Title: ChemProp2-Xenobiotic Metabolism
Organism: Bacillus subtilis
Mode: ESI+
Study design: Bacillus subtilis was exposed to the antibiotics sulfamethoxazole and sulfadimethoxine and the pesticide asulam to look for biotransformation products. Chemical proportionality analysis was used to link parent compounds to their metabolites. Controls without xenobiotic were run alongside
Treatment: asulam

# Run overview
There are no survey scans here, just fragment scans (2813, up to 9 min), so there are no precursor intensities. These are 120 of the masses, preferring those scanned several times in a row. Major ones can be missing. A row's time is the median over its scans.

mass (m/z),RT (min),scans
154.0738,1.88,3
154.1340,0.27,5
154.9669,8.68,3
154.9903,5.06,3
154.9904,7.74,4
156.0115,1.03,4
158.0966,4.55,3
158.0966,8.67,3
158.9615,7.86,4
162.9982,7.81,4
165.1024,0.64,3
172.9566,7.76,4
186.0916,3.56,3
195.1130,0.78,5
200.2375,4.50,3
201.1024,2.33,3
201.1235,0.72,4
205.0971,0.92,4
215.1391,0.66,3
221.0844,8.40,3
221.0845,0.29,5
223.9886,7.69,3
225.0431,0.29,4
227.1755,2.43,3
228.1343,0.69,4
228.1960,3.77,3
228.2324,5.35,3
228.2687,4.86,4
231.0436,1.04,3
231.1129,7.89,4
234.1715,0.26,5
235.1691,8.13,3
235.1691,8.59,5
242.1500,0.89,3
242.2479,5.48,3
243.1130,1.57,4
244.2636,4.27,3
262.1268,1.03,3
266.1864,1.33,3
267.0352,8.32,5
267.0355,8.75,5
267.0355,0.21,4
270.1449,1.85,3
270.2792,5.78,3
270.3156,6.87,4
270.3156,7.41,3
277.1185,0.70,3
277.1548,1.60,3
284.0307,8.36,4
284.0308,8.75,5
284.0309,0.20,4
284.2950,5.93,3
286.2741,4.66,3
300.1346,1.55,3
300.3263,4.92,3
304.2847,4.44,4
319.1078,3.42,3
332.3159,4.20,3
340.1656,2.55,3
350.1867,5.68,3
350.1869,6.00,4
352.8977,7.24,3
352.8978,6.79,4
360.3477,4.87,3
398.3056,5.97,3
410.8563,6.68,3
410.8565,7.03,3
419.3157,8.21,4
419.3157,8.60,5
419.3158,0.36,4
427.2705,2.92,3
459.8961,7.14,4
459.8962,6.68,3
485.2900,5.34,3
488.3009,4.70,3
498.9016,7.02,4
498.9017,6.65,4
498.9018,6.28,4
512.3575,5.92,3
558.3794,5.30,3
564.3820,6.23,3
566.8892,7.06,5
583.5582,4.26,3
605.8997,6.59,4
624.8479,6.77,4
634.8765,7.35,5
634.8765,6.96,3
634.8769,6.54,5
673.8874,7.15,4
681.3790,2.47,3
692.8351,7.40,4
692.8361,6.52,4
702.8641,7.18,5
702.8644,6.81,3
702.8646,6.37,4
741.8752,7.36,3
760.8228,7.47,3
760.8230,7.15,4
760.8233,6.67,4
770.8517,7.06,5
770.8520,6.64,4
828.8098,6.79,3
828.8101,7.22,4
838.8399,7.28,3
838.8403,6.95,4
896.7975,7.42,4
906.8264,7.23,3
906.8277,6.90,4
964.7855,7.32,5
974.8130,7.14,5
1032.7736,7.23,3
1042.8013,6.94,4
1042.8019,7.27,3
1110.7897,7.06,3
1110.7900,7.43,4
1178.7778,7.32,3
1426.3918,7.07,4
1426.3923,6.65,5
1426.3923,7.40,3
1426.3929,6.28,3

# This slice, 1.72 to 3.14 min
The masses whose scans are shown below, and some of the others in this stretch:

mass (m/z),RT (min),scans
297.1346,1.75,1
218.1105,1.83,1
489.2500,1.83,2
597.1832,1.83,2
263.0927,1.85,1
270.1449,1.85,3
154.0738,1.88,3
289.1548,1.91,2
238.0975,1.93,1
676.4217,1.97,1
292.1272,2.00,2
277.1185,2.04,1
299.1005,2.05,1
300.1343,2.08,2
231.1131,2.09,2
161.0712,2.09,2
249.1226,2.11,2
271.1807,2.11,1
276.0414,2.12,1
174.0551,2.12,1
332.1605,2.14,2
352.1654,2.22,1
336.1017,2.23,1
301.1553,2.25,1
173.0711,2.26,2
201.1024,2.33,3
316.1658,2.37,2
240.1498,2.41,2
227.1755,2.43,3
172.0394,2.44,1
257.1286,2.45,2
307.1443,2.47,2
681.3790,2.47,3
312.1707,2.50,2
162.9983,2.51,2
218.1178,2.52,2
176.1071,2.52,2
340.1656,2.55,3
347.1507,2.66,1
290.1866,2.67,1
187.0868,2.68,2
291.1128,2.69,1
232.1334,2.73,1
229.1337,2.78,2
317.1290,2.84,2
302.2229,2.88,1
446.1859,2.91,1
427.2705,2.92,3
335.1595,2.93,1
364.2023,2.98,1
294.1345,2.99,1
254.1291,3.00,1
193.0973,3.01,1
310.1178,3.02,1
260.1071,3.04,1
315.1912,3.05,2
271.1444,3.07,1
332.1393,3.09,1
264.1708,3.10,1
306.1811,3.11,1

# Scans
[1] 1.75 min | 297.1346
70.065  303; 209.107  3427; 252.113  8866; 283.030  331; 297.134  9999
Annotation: Best ion formula, uncertain: C16H17N4O2+. Confidence 0.67.
Assigned peaks:
209.107 = C14H13N2+ loss of C2H4N2O2
252.113 = C15H14N3O+ loss of CH3NO
297.134 = C16H17N4O2+ (precursor)

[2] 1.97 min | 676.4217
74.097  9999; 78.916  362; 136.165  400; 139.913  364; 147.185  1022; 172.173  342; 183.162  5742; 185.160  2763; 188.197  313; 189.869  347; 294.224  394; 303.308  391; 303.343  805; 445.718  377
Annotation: By mass alone: 74.097 C4H12N+. Ranked ion formulas (unconfirmed): C41H58NO7+ 0.12. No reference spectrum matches.

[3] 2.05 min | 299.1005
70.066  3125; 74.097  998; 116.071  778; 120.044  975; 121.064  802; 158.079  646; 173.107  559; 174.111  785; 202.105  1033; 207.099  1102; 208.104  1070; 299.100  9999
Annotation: Composition C14H16N2NaO4+; not identified further. Another ion of the same compound would help confirm this. Confidence 0.96.
Assigned peaks:
70.066 = C4H8N+
74.097 = C4H12N+
116.071 = C5H10NO2+
120.044 = C7H6NO+
121.064 = C8H9O+
173.107 = C11H13N2+
299.100 = C14H16N2NaO4+ (precursor)

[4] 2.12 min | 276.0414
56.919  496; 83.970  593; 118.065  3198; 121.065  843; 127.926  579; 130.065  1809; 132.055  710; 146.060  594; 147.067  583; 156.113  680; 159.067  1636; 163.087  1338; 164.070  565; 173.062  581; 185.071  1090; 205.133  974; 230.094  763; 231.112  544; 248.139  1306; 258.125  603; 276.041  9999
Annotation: Ion C10H11N3NaO3S+, likely [M+Na]+ of C10H11N3O3S; structure open. Confidence 0.93. Likely class: Benzene and substituted derivatives. Another ion of the same compound would help confirm this.
Assigned peaks:
118.065 = C8H8N+
121.065 = C8H9O+
130.065 = C9H8N+
146.060 = C9H8NO+
147.067 = C9H9NO+•
159.067 = C8H10NNaO+•
163.087 = C9H11N2O+
164.070 = C9H10NO2+
276.041 = C10H11N3NaO3S+ (precursor)

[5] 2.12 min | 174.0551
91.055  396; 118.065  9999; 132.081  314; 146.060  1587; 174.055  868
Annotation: Composition C10H8NO2+; not identified further. Confidence 1.00.
Assigned peaks:
118.065 = C8H8N+ loss of C2O2
146.060 = C9H8NO+ loss of CO
174.055 = C10H8NO2+ (precursor)

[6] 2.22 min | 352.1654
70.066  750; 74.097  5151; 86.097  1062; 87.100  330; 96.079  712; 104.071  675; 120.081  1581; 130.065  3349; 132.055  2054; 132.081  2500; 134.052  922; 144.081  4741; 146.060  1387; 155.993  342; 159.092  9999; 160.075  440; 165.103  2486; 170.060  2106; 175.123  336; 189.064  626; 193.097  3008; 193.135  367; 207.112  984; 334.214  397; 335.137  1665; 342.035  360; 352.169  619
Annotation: C20H21N3O3, [M+H]+: Trp-Phe or an isomer (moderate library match). NC(Cc1c[nH]c2ccccc12)C(=O)NC(Cc1ccccc1)C(=O)O.
Assigned peaks:
120.081 = C8H10N+
130.065 = C9H8N+
132.081 = C9H10N+
144.081 = C10H10N+
146.060 = C9H8NO+
159.092 = C10H11N2+
160.075 = C10H10NO+
170.060 = C11H8NO+
352.169 = C20H22N3O3+ (precursor)

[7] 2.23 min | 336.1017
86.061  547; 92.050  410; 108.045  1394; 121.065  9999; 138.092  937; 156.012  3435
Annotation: Ion C15H18N3O4S+, likely [M+H]+ of C15H17N3O4S; structure open. Confidence 0.99. Likely class: Benzene and substituted derivatives.
Assigned peaks:
86.061 = C4H8NO+
92.050 = C6H6N+
108.045 = C6H6NO+
121.065 = C8H9O+
138.092 = C8H12NO+
156.012 = C6H6NO2S+

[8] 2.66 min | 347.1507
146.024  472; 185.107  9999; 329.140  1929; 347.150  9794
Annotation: Best ion formula, uncertain: C20H19N4O2+. Confidence 0.78.
Assigned peaks:
185.107 = C12H13N2+
329.140 = C20H17N4O+ loss of H2O
347.150 = C20H19N4O2+ (precursor)

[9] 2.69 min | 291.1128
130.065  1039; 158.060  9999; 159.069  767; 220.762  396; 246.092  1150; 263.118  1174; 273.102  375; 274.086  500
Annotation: Best ion formula, uncertain: C18H15N2O2+. Confidence 0.56.
Assigned peaks:
130.065 = C9H8N+
158.060 = C10H8NO+
246.092 = C17H12NO+ loss of CH3NO
263.118 = C17H15N2O+ loss of CO

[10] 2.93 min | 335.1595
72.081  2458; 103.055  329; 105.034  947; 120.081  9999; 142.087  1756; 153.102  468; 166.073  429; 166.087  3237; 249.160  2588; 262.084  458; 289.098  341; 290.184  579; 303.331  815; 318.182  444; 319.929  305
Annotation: Ion C17H23N2O5+, likely [M+H]+ of C17H22N2O5; structure open. Confidence 0.95. Likely class: Carboxylic acids and derivatives.
Ranked candidates for C17H22N2O5 [M+H]+:
CC(=O)C(=O)NC(C(=O)NC(Cc1ccccc1)C(=O)O)C(C)C (in silico) 0.20
other 0.80
Assigned peaks:
72.081 = C4H10N+
105.034 = C7H5O+
120.081 = C8H10N+
142.087 = C7H12NO2+
153.102 = C8H13N2O+
166.087 = C9H12NO2+
249.160 = C14H21N2O2+ loss of C3H2O3

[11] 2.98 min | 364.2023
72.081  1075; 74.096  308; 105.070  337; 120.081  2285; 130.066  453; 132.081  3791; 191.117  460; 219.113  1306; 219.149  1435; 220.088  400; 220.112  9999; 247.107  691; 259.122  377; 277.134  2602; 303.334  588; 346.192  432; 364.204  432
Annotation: Ion C22H26N3O2+, likely [M+H]+ of C22H25N3O2; structure open. Confidence 0.86.
Assigned peaks:
72.081 = C4H10N+
120.081 = C8H10N+
130.066 = C9H8N+
132.081 = C9H10N+
191.117 = C11H15N2O+
219.113 = C12H15N2O2+
219.149 = C13H19N2O+
220.112 = C16H14N+
277.134 = C18H17N2O+ loss of C4H9NO
346.192 = C22H24N3O+ loss of H2O
364.204 = C22H26N3O2+ (precursor)

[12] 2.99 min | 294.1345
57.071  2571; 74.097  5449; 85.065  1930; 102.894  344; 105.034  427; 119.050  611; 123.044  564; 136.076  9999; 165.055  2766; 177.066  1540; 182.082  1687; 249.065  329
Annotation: Ion C15H20NO5+, likely [M+H]+ of C15H19NO5; structure open. Confidence 0.98. Likely class: Carboxylic acids and derivatives.
Assigned peaks:
57.071 = C4H9+
74.097 = C4H12N+
85.065 = C5H9O+
105.034 = C7H5O+
119.050 = C8H7O+
123.044 = C7H7O2+
136.076 = C8H10NO+
165.055 = C9H9O3+
182.082 = C9H12NO3+

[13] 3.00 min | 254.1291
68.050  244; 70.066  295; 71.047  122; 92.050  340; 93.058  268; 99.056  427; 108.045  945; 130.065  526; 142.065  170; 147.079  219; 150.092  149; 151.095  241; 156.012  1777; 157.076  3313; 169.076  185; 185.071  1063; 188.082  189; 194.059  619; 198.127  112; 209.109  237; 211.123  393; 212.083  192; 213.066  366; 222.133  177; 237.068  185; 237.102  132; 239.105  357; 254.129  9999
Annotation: Ion C15H16N3O+, likely [M+H]+ of C15H15N3O; structure open. Confidence 0.97.
Ranked candidates for C15H15N3O [M+H]+:
CC(C)c1nc(O)c(C=C2C=Nc3ccccc32)[nH]1 0.44
other 0.56
Assigned peaks:
68.050 = C4H6N+
70.066 = C4H8N+
92.050 = C6H6N+
99.056 = C4H7N2O+
108.045 = C6H6NO+
130.065 = C9H8N+
142.065 = C10H8N+
150.092 = C9H12NO+
157.076 = C10H9N2+ loss of C5H7NO
169.076 = C11H9N2+ loss of C4H7NO
185.071 = C11H9N2O+ loss of C4H7N
188.082 = C10H10N3O+ loss of C5H6
209.109 = C14H13N2+ loss of CH3NO
211.123 = C14H15N2+ loss of HNCO
212.083 = C12H10N3O+ loss of C3H6
254.129 = C15H16N3O+ (precursor)

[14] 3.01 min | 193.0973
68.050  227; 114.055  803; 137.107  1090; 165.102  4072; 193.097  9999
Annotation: Composition C10H13N2O2+; not identified further. Confidence 0.99.
Ranked candidates for C10H12N2O2 [M+H]+:
O=C1C2CCCN2C(=O)C2=CCCN12 (in silico) 0.11
other 0.89
Assigned peaks:
68.050 = C4H6N+
114.055 = C5H8NO2+ loss of C5H5N
137.107 = C8H13N2+ loss of C2O2
165.102 = C9H13N2O+ loss of CO
193.097 = C10H13N2O2+ (precursor)

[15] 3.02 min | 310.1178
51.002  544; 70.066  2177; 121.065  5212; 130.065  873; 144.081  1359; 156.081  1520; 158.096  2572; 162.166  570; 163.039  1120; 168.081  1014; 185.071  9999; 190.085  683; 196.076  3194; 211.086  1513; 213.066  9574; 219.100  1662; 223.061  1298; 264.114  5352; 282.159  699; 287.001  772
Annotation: Ion C17H16N3O3+, likely [M+H]+ of C17H15N3O3; structure open. Confidence 0.95.
Ranked candidates for C17H15N3O3 [M+H]+:
O=C(O)C1CCCN1C(=O)c1cc2c(cn1)[nH]c1ccccc12 0.41
other 0.59
Assigned peaks:
70.066 = C4H8N+
121.065 = C8H9O+
130.065 = C9H8N+
144.081 = C10H10N+
156.081 = C11H10N+
158.096 = C11H12N+
163.039 = C9H7O3+
168.081 = C12H10N+
185.071 = C11H9N2O+
196.076 = C13H10NO+
211.086 = C13H11N2O+ loss of C4H5NO2
213.066 = C12H9N2O2+ loss of C5H7NO
219.100 = C11H13N3O2+•
264.114 = C16H14N3O+ loss of CH2O2

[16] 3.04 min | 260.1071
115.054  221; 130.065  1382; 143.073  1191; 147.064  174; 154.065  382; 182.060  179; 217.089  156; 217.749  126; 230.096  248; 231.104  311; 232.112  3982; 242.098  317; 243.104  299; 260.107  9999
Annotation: Ion C18H14NO+, likely [M+H]+ of C18H13NO; structure open. Confidence 0.95.
Assigned peaks:
115.054 = C9H7+
130.065 = C9H8N+
143.073 = C10H9N+•
154.065 = C11H8N+
182.060 = C12H8NO+ loss of C6H6
230.096 = C17H12N+ loss of CH2O
232.112 = C17H14N+ loss of CO
242.098 = C18H12N+ loss of H2O
260.107 = C18H14NO+ (precursor)

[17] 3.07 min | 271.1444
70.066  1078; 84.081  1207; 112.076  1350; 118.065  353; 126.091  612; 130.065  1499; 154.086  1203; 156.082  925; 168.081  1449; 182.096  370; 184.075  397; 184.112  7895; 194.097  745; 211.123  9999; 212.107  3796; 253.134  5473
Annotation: Ion C16H19N2O2+, likely [M+H]+ of C16H18N2O2; structure open. Confidence 0.94. Likely class: Indoles and derivatives.
Assigned peaks:
70.066 = C4H8N+
84.081 = C5H10N+
112.076 = C6H10NO+
126.091 = C7H12NO+
130.065 = C9H8N+
154.086 = C8H12NO2+
156.082 = C11H10N+
168.081 = C12H10N+
184.112 = C13H14N+ loss of C3H5NO2
194.097 = C14H12N+ loss of C2H7NO2
211.123 = C14H15N2+ loss of C2H4O2
212.107 = C14H14NO+ loss of C2H5NO
253.134 = C16H17N2O+ loss of H2O

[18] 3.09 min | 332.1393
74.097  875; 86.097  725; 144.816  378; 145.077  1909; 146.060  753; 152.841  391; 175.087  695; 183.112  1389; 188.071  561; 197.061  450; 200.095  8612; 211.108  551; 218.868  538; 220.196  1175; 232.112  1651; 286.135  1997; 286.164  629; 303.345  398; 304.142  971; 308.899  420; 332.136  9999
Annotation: Mass differences fit CH2O2 to 286.135. Ranked ion formulas (unconfirmed): C20H18N3O2+ 0.90. Top candidate: [M+H]+ of C20H17N3O2. Under C20H18N3O2+: peaks explained: 286.135 C19H16N3+, 232.112 C17H14N+, 188.071 C11H10NO2+, 175.087 C10H11N2O+, 146.060 C9H8NO+, 145.077 C9H9N2+. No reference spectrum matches.

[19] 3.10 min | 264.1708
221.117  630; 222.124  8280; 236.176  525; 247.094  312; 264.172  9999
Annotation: Composition C14H22N3O2+; not identified further. Confidence 0.99.
Assigned peaks:
222.124 = C11H16N3O2+ loss of C3H6
236.176 = C13H22N3O+ loss of CO
264.172 = C14H22N3O2+ (precursor)

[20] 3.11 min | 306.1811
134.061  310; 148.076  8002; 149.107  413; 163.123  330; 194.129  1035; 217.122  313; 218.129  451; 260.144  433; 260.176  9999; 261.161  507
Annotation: Ion C16H24N3O3+, likely [M+H]+ of C16H23N3O3; structure open. Confidence 0.86.
Assigned peaks:
148.076 = C9H10NO+
149.107 = C9H13N2+
194.129 = C10H16N3O+
218.129 = C12H16N3O+ loss of C4H8O2
260.176 = C15H22N3O+ loss of CH2O2
261.161 = C15H21N2O2+ loss of CH3NO

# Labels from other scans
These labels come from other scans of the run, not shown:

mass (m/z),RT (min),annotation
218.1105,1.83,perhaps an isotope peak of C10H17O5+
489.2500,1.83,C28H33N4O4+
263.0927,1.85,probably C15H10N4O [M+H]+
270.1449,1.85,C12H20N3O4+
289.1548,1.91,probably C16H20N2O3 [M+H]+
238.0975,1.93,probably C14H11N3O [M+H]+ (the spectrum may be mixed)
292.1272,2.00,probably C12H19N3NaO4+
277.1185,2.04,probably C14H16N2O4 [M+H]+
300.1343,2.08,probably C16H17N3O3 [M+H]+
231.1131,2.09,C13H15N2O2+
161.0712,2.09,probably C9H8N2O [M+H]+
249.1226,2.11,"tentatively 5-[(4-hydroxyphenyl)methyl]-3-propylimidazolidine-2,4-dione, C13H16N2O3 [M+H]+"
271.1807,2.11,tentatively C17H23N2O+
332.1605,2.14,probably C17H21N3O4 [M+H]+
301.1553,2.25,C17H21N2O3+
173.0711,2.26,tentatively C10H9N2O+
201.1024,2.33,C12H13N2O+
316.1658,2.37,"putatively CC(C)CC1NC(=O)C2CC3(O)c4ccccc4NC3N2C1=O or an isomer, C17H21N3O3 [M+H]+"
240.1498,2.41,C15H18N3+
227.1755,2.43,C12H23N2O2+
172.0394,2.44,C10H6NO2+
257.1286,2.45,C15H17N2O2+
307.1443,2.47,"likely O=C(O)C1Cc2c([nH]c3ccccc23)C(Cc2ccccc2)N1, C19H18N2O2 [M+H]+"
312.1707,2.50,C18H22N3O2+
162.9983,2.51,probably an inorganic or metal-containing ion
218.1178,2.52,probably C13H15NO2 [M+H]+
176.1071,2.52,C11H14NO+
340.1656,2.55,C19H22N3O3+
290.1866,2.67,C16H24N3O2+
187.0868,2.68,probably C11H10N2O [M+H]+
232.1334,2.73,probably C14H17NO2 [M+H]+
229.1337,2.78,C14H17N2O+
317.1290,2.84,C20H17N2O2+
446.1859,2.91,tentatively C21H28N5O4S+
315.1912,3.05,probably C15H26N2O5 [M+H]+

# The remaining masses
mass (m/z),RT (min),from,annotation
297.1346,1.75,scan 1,tentatively C16H17N4O2+
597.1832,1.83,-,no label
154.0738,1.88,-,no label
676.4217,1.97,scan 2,no label
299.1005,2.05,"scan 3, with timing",probably [M+Na]+ of the molecule that gives 277.1185 (C14H16N2O4)
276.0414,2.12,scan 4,probably C10H11N3O3S [M+Na]+
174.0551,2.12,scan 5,C10H8NO2+
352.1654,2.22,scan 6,"tentatively Trp-Phe or an isomer, C20H21N3O3 [M+H]+"
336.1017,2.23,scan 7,probably C15H17N3O4S [M+H]+
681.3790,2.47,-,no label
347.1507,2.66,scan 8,tentatively C20H19N4O2+
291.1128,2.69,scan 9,tentatively C18H15N2O2+
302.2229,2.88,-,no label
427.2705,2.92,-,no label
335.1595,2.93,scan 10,probably C17H22N2O5 [M+H]+
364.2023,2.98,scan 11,probably C22H25N3O2 [M+H]+
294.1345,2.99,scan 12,probably C15H19NO5 [M+H]+
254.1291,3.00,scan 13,probably C15H15N3O [M+H]+
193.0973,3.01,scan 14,C10H13N2O2+
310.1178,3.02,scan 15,probably C17H15N3O3 [M+H]+
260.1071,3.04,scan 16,probably C18H13NO [M+H]+
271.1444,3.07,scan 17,probably C16H18N2O2 [M+H]+
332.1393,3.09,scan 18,no label
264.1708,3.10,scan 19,C14H22N3O2+
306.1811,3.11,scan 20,probably C16H23N3O3 [M+H]+

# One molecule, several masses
- At 2.04 min, 2 masses probably come from one molecule, C14H16N2O4: 277.1185 [M+H]+ and 299.1005 [M+Na]+.